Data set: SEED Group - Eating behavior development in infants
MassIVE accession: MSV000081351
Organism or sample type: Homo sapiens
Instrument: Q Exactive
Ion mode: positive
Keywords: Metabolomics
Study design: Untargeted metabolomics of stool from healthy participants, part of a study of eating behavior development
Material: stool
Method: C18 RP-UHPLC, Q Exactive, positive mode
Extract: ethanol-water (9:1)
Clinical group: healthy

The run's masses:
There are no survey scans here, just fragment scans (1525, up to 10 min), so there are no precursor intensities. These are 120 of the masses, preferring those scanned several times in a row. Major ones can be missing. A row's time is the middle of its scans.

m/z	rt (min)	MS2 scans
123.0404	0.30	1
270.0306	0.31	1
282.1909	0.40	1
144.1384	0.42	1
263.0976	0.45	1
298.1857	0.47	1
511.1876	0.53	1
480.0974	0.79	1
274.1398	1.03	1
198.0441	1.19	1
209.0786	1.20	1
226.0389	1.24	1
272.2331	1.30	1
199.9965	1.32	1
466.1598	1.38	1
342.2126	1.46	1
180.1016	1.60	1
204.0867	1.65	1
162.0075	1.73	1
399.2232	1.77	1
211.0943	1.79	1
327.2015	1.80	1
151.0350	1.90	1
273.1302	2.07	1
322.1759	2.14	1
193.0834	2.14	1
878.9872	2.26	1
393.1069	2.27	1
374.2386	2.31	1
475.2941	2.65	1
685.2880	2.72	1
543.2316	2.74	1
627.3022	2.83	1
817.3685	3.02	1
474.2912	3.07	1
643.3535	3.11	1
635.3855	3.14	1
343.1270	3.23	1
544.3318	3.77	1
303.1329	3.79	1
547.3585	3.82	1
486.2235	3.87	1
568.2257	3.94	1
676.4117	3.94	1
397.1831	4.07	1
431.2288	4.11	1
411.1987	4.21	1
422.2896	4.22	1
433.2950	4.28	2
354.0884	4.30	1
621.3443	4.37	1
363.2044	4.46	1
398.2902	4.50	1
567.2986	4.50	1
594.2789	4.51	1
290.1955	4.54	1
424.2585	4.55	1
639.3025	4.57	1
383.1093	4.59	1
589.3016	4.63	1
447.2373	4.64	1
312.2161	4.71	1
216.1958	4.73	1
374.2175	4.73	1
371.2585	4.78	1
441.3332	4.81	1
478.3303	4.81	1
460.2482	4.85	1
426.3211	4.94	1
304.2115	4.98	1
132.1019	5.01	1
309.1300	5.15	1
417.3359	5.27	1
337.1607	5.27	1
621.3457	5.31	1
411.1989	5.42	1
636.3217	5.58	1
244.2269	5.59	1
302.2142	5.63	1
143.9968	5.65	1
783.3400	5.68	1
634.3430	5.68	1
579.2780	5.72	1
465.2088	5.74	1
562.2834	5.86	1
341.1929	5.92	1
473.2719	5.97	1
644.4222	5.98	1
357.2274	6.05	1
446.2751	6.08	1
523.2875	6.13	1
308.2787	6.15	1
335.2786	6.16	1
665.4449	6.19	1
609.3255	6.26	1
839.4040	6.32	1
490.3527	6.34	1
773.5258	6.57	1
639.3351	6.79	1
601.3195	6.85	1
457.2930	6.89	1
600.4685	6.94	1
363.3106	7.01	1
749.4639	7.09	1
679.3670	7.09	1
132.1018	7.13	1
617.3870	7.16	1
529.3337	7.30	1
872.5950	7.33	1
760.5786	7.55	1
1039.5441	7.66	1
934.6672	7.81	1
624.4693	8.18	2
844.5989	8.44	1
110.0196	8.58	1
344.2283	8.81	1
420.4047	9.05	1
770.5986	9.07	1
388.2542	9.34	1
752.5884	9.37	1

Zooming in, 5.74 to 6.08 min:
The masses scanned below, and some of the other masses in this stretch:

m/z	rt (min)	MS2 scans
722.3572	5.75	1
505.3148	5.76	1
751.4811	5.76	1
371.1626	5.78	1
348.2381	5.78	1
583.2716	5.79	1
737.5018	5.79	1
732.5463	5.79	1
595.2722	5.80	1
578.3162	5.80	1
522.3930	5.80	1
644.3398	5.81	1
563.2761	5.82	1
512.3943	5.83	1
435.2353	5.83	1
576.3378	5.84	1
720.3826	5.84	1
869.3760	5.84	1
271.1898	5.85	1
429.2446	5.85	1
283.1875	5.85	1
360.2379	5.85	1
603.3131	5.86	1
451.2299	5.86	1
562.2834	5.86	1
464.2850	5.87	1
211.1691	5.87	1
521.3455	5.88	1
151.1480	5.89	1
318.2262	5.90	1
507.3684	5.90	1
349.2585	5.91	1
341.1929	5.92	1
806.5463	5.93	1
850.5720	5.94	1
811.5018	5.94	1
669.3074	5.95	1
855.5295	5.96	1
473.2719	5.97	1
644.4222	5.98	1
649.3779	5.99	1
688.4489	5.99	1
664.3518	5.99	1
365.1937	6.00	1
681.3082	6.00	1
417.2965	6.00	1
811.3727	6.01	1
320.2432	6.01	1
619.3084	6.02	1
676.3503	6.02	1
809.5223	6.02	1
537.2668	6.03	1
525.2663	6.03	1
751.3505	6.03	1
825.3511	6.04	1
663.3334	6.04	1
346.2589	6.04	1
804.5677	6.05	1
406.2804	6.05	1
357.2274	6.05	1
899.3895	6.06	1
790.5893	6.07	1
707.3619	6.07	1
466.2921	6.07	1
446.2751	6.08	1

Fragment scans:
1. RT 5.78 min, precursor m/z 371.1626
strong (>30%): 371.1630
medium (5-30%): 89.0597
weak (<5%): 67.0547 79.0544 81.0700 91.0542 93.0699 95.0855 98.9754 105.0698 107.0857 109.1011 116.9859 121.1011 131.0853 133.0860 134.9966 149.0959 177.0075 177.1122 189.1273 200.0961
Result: Fragments with one fitting formula: 107.0857 C8H11+, 95.0855 C7H11+, 93.0699 C7H9+, 89.0597 C4H9O2+, 81.0700 C6H9+.

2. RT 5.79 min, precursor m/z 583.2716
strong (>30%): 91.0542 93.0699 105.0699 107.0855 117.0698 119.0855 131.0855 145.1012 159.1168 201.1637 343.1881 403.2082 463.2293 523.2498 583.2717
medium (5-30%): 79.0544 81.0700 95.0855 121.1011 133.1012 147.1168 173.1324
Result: C27H44NaO12+; most likely C27H44O12 as [M+Na]+. No structure assigned. This ion alone may not settle the call. Confidence 0.84.

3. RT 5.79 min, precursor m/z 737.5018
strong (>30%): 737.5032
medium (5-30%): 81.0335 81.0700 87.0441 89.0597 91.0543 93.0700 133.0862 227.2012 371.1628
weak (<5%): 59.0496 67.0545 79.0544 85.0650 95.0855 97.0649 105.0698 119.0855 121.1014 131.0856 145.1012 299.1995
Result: Best ion formula, uncertain: C36H74NaO13+. This ion alone may not settle the call. Confidence 0.77.

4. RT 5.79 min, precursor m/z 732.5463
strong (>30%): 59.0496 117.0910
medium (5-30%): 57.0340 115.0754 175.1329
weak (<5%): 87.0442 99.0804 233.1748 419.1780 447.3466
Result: PPG (12), CC(O)COC(C)COC(C)COC(C)COC(C)COC(C)COC(C)COC(C)COC(C)COC(C)COC(C)COC(C)CO; C36H74O13, [M+NH4]+. No standard was run. Confidence 0.95. Likely class: Organooxygen compounds.
Structure candidates for C36H74O13 [M+NH4]+, most likely first: PPG (12), CC(O)COC(C)COC(C)COC(C)COC(C)COC(C)COC(C)COC(C)COC(C)COC(C)COC(C)COC(C)CO: 0.95 | not listed: 0.05

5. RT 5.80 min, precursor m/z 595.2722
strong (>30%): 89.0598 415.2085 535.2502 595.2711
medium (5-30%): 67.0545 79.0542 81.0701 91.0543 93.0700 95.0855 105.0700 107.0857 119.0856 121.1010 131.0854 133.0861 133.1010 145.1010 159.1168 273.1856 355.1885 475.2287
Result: Best ion formula, uncertain: C28H44NaO12+. This ion alone may not settle the call. Confidence 0.59.

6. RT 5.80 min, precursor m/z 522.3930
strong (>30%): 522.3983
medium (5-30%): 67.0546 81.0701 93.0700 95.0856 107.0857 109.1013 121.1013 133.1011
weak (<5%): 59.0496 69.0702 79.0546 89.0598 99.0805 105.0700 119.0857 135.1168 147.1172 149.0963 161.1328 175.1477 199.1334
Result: Formula candidates: C27H57NO6P+, score 0.18. Fragments with one fitting formula: 107.0857 C8H11+, 95.0856 C7H11+, 93.0700 C7H9+, 81.0701 C6H9+, 67.0546 C5H7+.

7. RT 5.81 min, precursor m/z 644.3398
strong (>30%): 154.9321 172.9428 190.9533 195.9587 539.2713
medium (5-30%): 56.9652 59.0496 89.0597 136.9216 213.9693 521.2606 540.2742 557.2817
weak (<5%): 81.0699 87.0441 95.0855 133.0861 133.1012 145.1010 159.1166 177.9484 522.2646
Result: Fragments with one fitting formula: 89.0597 C4H9O2+, 59.0496 C3H7O+.

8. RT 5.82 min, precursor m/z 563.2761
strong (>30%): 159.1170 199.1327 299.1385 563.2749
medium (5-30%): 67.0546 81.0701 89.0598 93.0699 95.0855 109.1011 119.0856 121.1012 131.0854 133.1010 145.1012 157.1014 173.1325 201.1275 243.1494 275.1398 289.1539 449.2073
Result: Formula candidates: C32H39N2O7+, score 0.28. Fragments with one fitting formula: 173.1325 C13H17+, 159.1170 C12H15+, 95.0855 C7H11+, 89.0598 C4H9O2+, 81.0701 C6H9+.

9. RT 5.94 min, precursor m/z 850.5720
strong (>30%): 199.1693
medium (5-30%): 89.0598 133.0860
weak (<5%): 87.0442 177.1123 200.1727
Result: Tentatively CCCCCCCCCC(=O)OCCOCCOCCOCCOCCOCCOCCOCCOCCOCCOCCOCCOCCOCCOCCO (C40H80O17, [M+NH4]+). Confidence 0.68. Likely class: Fatty Acyls.
Structure candidates for C40H80O17 [M+NH4]+, most likely first: CCCCCCCCCC(=O)OCCOCCOCCOCCOCCOCCOCCOCCOCCOCCOCCOCCOCCOCCOCCO: 0.68 | not listed: 0.32

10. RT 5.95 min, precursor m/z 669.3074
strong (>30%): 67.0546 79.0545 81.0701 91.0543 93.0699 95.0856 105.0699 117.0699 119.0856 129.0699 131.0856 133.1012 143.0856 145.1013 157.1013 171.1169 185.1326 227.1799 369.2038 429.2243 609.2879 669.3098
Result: Formula candidates: C28H49N2O16+, score 0.42. Mass differences fit C2H4O2 to 609.2879. Fragments with one fitting formula: 171.1169 C13H15+, 145.1013 C11H13+, 119.0856 C9H11+, 93.0699 C7H9+, 91.0543 C7H7+.

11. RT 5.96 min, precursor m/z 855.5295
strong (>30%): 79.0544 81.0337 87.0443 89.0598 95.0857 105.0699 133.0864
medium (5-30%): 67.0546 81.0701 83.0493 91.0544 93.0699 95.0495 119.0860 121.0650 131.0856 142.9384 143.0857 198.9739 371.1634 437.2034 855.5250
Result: Comes out with scan 9, and together they fit one molecule, C40H80O17, as [M+NH4]+ there and [M+Na]+ here. Tentatively CCCCCCCCCC(=O)OCCOCCOCCOCCOCCOCCOCCOCCOCCOCCOCCOCCOCCOCCOCCO (C40H80O17, [M+Na]+). Confidence 0.62. Likely class: Fatty Acyls. This ion alone may not settle the call.

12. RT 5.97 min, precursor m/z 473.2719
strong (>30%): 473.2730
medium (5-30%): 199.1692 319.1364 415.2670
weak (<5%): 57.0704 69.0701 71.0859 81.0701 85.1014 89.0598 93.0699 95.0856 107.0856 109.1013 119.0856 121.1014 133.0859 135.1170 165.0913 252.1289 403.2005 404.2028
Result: [M+Na]+ of C22H42O9, probably CCCCCCCCCC(=O)OCCOCCOCCOCCOCCOCC(=O)O. Confidence 0.73.
Structure candidates for C22H42O9 [M+Na]+, most likely first: CCCCCCCCCC(=O)OCCOCCOCCOCCOCCOCC(=O)O: 0.73 | not listed: 0.27

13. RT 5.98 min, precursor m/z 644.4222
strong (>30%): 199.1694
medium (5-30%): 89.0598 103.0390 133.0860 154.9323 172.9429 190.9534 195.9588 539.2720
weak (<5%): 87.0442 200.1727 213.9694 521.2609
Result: [M+NH4]+ of C30H58O13, probably CCCCCCCCCC(=O)OCCOCCOCCOCCOCCOCCOCCOCCOCCOCC(=O)O. Confidence 0.76. Likely class: Carboxylic acids and derivatives.
Structure candidates for C30H58O13 [M+NH4]+, most likely first: CCCCCCCCCC(=O)OCCOCCOCCOCCOCCOCCOCCOCCOCCOCC(=O)O: 0.76 | not listed: 0.24

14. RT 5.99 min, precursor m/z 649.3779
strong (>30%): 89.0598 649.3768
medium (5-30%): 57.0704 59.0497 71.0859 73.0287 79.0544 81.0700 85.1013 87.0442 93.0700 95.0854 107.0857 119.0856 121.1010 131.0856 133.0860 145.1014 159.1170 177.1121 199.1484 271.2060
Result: Comes out with scan 13, and together they fit one molecule, C30H58O13, as [M+NH4]+ there and [M+Na]+ here. Tentatively CCCCCCCCCC(=O)OCCOCCOCCOCCOCCOCCOCCOCCOCCOCC(=O)O (C30H58O13, [M+Na]+). A better scan would help confirm this. Confidence 0.60.
Structure candidates for C30H58O13 [M+Na]+, most likely first: CCCCCCCCCC(=O)OCCOCCOCCOCCOCCOCCOCCOCCOCCOCC(=O)O: 0.60 | not listed: 0.40

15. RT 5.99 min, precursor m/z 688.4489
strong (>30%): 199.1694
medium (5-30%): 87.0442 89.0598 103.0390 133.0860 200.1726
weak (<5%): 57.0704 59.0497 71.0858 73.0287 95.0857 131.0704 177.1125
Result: Tentatively CCCCCCCCCC(=O)OCCOCCOCCOCCOCCOCCOCCOCCOCCOCCOCC(=O)O (C32H62O14, [M+NH4]+). Confidence 0.50. Likely class: Carboxylic acids and derivatives.
Structure candidates for C32H62O14 [M+NH4]+, most likely first: CCCCCCCCCC(=O)OCCOCCOCCOCCOCCOCCOCCOCCOCCOCCOCC(=O)O: 0.50 | CCCCCCCCCC(=O)OCCOC(=O)COCCOCCOCCOCCOCCOCCOCCOCCOCCO (in silico): 0.05 | not listed: 0.45

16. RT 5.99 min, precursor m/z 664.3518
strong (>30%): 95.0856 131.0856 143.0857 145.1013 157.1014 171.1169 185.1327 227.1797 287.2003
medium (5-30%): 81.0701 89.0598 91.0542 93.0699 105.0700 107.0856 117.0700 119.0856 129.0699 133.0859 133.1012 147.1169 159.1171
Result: Formula candidates: C31H54NO14+, score 0.31. Fragments with one fitting formula: 171.1169 C13H15+, 157.1014 C12H13+, 145.1013 C11H13+, 131.0856 C10H11+, 95.0856 C7H11+.

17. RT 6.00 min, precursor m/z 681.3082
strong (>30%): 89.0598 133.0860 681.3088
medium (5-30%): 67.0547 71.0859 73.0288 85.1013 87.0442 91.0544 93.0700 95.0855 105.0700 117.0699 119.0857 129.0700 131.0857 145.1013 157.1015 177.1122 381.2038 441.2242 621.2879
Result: Formula candidates: C29H49N2O16+, score 0.37; C27H54O17P+, score 0.17. Mass differences fit C2H4O2 to 621.2879. Fragments with one fitting formula: 131.0857 C10H11+, 93.0700 C7H9+, 89.0598 C4H9O2+, 87.0442 C4H7O2+, 71.0859 C5H11+.

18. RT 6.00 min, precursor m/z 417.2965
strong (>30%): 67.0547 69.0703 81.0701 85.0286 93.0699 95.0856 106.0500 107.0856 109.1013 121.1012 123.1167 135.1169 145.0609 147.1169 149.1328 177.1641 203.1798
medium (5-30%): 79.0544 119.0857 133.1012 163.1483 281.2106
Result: C21H41N2O6+; most likely C21H40N2O6 as [M+H]+. No structure assigned. Confidence 0.89. Likely class: Carboxylic acids and derivatives. A better scan would help confirm this.
Structure candidates for C21H40N2O6 [M+H]+, most likely first: CCCCCCCCCCCCCC(O)CC(=O)NCC(=O)NC(CO)C(=O)O (in silico): 0.12 | CC(C)CCCCCCCCCCC(O)CC(=O)NCC(=O)NC(CO)C(=O)O (in silico): 0.05 | not listed: 0.83

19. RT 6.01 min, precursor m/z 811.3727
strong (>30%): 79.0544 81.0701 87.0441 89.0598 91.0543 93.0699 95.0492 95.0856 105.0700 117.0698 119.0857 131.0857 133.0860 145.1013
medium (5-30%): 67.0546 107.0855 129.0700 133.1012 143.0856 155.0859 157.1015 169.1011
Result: Fragments with one fitting formula: 131.0857 C10H11+, 117.0698 C9H9+, 95.0492 C6H7O+, 91.0543 C7H7+, 89.0598 C4H9O2+.

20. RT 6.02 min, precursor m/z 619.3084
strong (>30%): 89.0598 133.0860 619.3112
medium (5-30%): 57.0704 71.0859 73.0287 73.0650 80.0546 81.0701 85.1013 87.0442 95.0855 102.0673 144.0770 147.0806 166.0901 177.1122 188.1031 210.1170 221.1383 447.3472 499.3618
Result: Fragments with one fitting formula: 89.0598 C4H9O2+, 87.0442 C4H7O2+, 85.1013 C6H13+, 73.0287 C3H5O2+, 71.0859 C5H11+.

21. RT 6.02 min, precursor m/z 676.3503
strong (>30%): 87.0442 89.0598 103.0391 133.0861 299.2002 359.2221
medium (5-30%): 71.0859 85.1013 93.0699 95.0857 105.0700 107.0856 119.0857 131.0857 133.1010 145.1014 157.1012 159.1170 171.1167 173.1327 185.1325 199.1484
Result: Fragments with one fitting formula: 159.1170 C12H15+, 103.0391 C4H7O3+, 89.0598 C4H9O2+, 87.0442 C4H7O2+, 71.0859 C5H11+.

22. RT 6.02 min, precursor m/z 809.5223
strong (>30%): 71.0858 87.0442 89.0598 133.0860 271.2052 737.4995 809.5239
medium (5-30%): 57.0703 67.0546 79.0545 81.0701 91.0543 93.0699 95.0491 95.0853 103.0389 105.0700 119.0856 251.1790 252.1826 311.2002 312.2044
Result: Fragments with one fitting formula: 95.0853 C7H11+, 89.0598 C4H9O2+, 87.0442 C4H7O2+, 79.0545 C6H7+, 71.0858 C5H11+.

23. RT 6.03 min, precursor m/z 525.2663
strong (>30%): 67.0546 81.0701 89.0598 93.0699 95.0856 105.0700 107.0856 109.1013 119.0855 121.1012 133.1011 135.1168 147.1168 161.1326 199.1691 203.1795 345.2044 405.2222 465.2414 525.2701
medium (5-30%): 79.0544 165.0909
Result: Mass differences fit C6H12O6 to 345.2044. Fragments with one fitting formula: 147.1168 C11H15+, 107.0856 C8H11+, 95.0856 C7H11+, 93.0699 C7H9+, 81.0701 C6H9+.

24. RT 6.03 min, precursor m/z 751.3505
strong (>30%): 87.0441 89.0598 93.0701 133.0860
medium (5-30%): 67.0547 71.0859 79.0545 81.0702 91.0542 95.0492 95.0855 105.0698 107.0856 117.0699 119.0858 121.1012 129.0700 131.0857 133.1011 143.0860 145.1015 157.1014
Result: Formula candidates: C33H55N2O17+, score 0.22; C38H55O15+, score 0.10; C36H56NaO15+, score 0.09. Fragments with one fitting formula: 131.0857 C10H11+, 95.0855 C7H11+, 93.0701 C7H9+, 89.0598 C4H9O2+, 87.0441 C4H7O2+.

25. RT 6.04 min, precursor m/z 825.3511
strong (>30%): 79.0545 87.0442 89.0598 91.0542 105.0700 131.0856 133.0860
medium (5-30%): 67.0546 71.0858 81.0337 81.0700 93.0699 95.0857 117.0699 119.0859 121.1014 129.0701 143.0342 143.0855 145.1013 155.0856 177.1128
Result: Fragments with one fitting formula: 131.0856 C10H11+, 105.0700 C8H9+, 89.0598 C4H9O2+, 87.0442 C4H7O2+, 79.0545 C6H7+.

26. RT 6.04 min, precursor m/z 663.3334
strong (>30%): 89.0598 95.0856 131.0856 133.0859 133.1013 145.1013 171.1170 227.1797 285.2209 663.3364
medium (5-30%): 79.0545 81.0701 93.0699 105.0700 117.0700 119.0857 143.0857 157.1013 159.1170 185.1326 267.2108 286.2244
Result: Formula candidates: C30H51N2O14+, score 0.52. Fragments with one fitting formula: 171.1170 C13H15+, 145.1013 C11H13+, 131.0856 C10H11+, 95.0856 C7H11+, 89.0598 C4H9O2+.

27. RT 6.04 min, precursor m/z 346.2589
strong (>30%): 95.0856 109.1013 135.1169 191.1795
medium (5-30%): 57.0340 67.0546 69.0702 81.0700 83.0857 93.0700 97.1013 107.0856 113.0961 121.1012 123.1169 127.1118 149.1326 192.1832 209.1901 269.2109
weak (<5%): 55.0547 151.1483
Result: C18H36NO5+; most likely C18H32O5 as [M+NH4]+. No structure assigned. Confidence 0.96.

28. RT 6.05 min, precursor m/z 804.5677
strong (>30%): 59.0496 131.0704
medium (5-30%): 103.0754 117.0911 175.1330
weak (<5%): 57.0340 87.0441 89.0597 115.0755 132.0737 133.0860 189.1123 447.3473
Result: Best ion formula, uncertain: C39H82NO15+. Confidence 0.69.
Structure candidates for C39H78O15 [M+NH4]+, most likely first: CC(O)COC(C)COC(C)COC(C)COC(C)COC(C)COC(C)COC(C)COC(C)COC(C)COC(C)COC(C)COC(C)C(=O)O (in silico): 0.11 | CC(O)COC(C)COC(C)COC(C)COC(C)COC(C)COC(C)COC(C)COC(C)COC(C)COC(C)COC(C)COCCC(=O)O: 0.06 | not listed: 0.83

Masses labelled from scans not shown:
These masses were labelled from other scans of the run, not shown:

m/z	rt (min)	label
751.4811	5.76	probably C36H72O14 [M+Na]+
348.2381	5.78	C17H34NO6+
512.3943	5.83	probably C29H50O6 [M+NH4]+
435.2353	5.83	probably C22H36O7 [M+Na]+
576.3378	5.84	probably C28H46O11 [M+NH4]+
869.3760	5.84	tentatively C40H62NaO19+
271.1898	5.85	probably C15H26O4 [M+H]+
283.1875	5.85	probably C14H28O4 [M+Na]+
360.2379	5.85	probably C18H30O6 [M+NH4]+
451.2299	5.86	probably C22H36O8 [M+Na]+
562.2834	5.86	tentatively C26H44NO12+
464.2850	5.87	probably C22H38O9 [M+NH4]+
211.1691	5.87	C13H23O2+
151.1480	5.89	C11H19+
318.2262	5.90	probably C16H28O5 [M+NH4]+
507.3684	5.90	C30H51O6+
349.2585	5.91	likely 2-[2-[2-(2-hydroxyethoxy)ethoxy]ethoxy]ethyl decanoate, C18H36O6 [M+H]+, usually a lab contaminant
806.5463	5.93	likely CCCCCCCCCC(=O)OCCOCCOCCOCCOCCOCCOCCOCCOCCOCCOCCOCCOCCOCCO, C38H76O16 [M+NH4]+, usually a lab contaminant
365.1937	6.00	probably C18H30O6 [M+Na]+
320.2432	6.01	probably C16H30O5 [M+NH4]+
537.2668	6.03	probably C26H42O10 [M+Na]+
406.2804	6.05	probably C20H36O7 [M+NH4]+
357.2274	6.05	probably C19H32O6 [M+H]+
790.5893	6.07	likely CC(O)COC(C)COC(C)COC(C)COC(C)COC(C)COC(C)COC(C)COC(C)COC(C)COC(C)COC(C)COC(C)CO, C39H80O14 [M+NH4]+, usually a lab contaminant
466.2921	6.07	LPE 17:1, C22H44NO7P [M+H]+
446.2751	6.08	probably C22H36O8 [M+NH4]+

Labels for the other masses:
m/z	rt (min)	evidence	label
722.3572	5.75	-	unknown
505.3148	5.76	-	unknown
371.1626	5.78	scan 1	unknown
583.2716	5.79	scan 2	probably C27H44O12 [M+Na]+
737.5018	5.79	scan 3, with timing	probably [M+Na]+ of the molecule that gives 732.5463 (PPG (12)), usually a lab contaminant
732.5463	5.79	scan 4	PPG (12), C36H74O13 [M+NH4]+, usually a lab contaminant
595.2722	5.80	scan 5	tentatively C28H44NaO12+
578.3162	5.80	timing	probably [M+NH4]+ of the molecule that gives 583.2716 (C27H44O12)
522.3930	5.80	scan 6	unknown
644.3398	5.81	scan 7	unknown
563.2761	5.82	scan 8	unknown
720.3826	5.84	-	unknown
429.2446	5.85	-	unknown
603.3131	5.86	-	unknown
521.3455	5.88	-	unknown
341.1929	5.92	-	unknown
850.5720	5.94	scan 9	tentatively CCCCCCCCCC(=O)OCCOCCOCCOCCOCCOCCOCCOCCOCCOCCOCCOCCOCCOCCOCCO, C40H80O17 [M+NH4]+, usually a lab contaminant
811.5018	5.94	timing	probably [M+Na]+ of the molecule that gives 806.5463 (C38H76O16), usually a lab contaminant
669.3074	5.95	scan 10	unknown
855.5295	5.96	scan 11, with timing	probably [M+Na]+ of the molecule that gives 850.5720 (C40H80O17), usually a lab contaminant
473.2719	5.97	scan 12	likely CCCCCCCCCC(=O)OCCOCCOCCOCCOCCOCC(=O)O, C22H42O9 [M+Na]+, usually a lab contaminant
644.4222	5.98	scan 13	likely CCCCCCCCCC(=O)OCCOCCOCCOCCOCCOCCOCCOCCOCCOCC(=O)O, C30H58O13 [M+NH4]+, usually a lab contaminant
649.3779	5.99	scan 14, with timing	probably [M+Na]+ of the molecule that gives 644.4222 (C30H58O13), usually a lab contaminant
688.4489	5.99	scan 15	tentatively CCCCCCCCCC(=O)OCCOCCOCCOCCOCCOCCOCCOCCOCCOCCOCC(=O)O, C32H62O14 [M+NH4]+, usually a lab contaminant
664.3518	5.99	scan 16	unknown
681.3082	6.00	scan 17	unknown
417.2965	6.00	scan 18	probably C21H40N2O6 [M+H]+
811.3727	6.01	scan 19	unknown
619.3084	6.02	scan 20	unknown
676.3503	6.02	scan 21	unknown
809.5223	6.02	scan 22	unknown
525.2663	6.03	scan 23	unknown
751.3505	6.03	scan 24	unknown
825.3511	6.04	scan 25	unknown
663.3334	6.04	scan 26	unknown
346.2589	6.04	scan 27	probably C18H32O5 [M+NH4]+
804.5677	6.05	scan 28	tentatively C39H82NO15+
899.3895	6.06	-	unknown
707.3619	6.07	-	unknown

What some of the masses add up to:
- At 5.79 min, 2 masses probably come from one molecule, C27H44O12: 583.2716 [M+Na]+ and 578.3162 [M+NH4]+.
- At 5.79 min, 2 masses probably come from one molecule, PPG (12) (C36H74O13), usually a lab contaminant: 732.5463 [M+NH4]+ and 737.5018 [M+Na]+.
- At 5.93 min, 2 masses probably come from one molecule, likely CCCCCCCCCC(=O)OCCOCCOCCOCCOCCOCCOCCOCCOCCOCCOCCOCCOCCOCCO (C38H76O16), usually a lab contaminant: 806.5463 [M+NH4]+ and 811.5018 [M+Na]+.
- At 5.94 min, 2 masses probably come from one molecule, tentatively CCCCCCCCCC(=O)OCCOCCOCCOCCOCCOCCOCCOCCOCCOCCOCCOCCOCCOCCOCCO (C40H80O17), usually a lab contaminant: 850.5720 [M+NH4]+ and 855.5295 [M+Na]+.
- At 5.98 min, 2 masses probably come from one molecule, likely CCCCCCCCCC(=O)OCCOCCOCCOCCOCCOCCOCCOCCOCCOCC(=O)O (C30H58O13), usually a lab contaminant: 644.4222 [M+NH4]+ and 649.3779 [M+Na]+.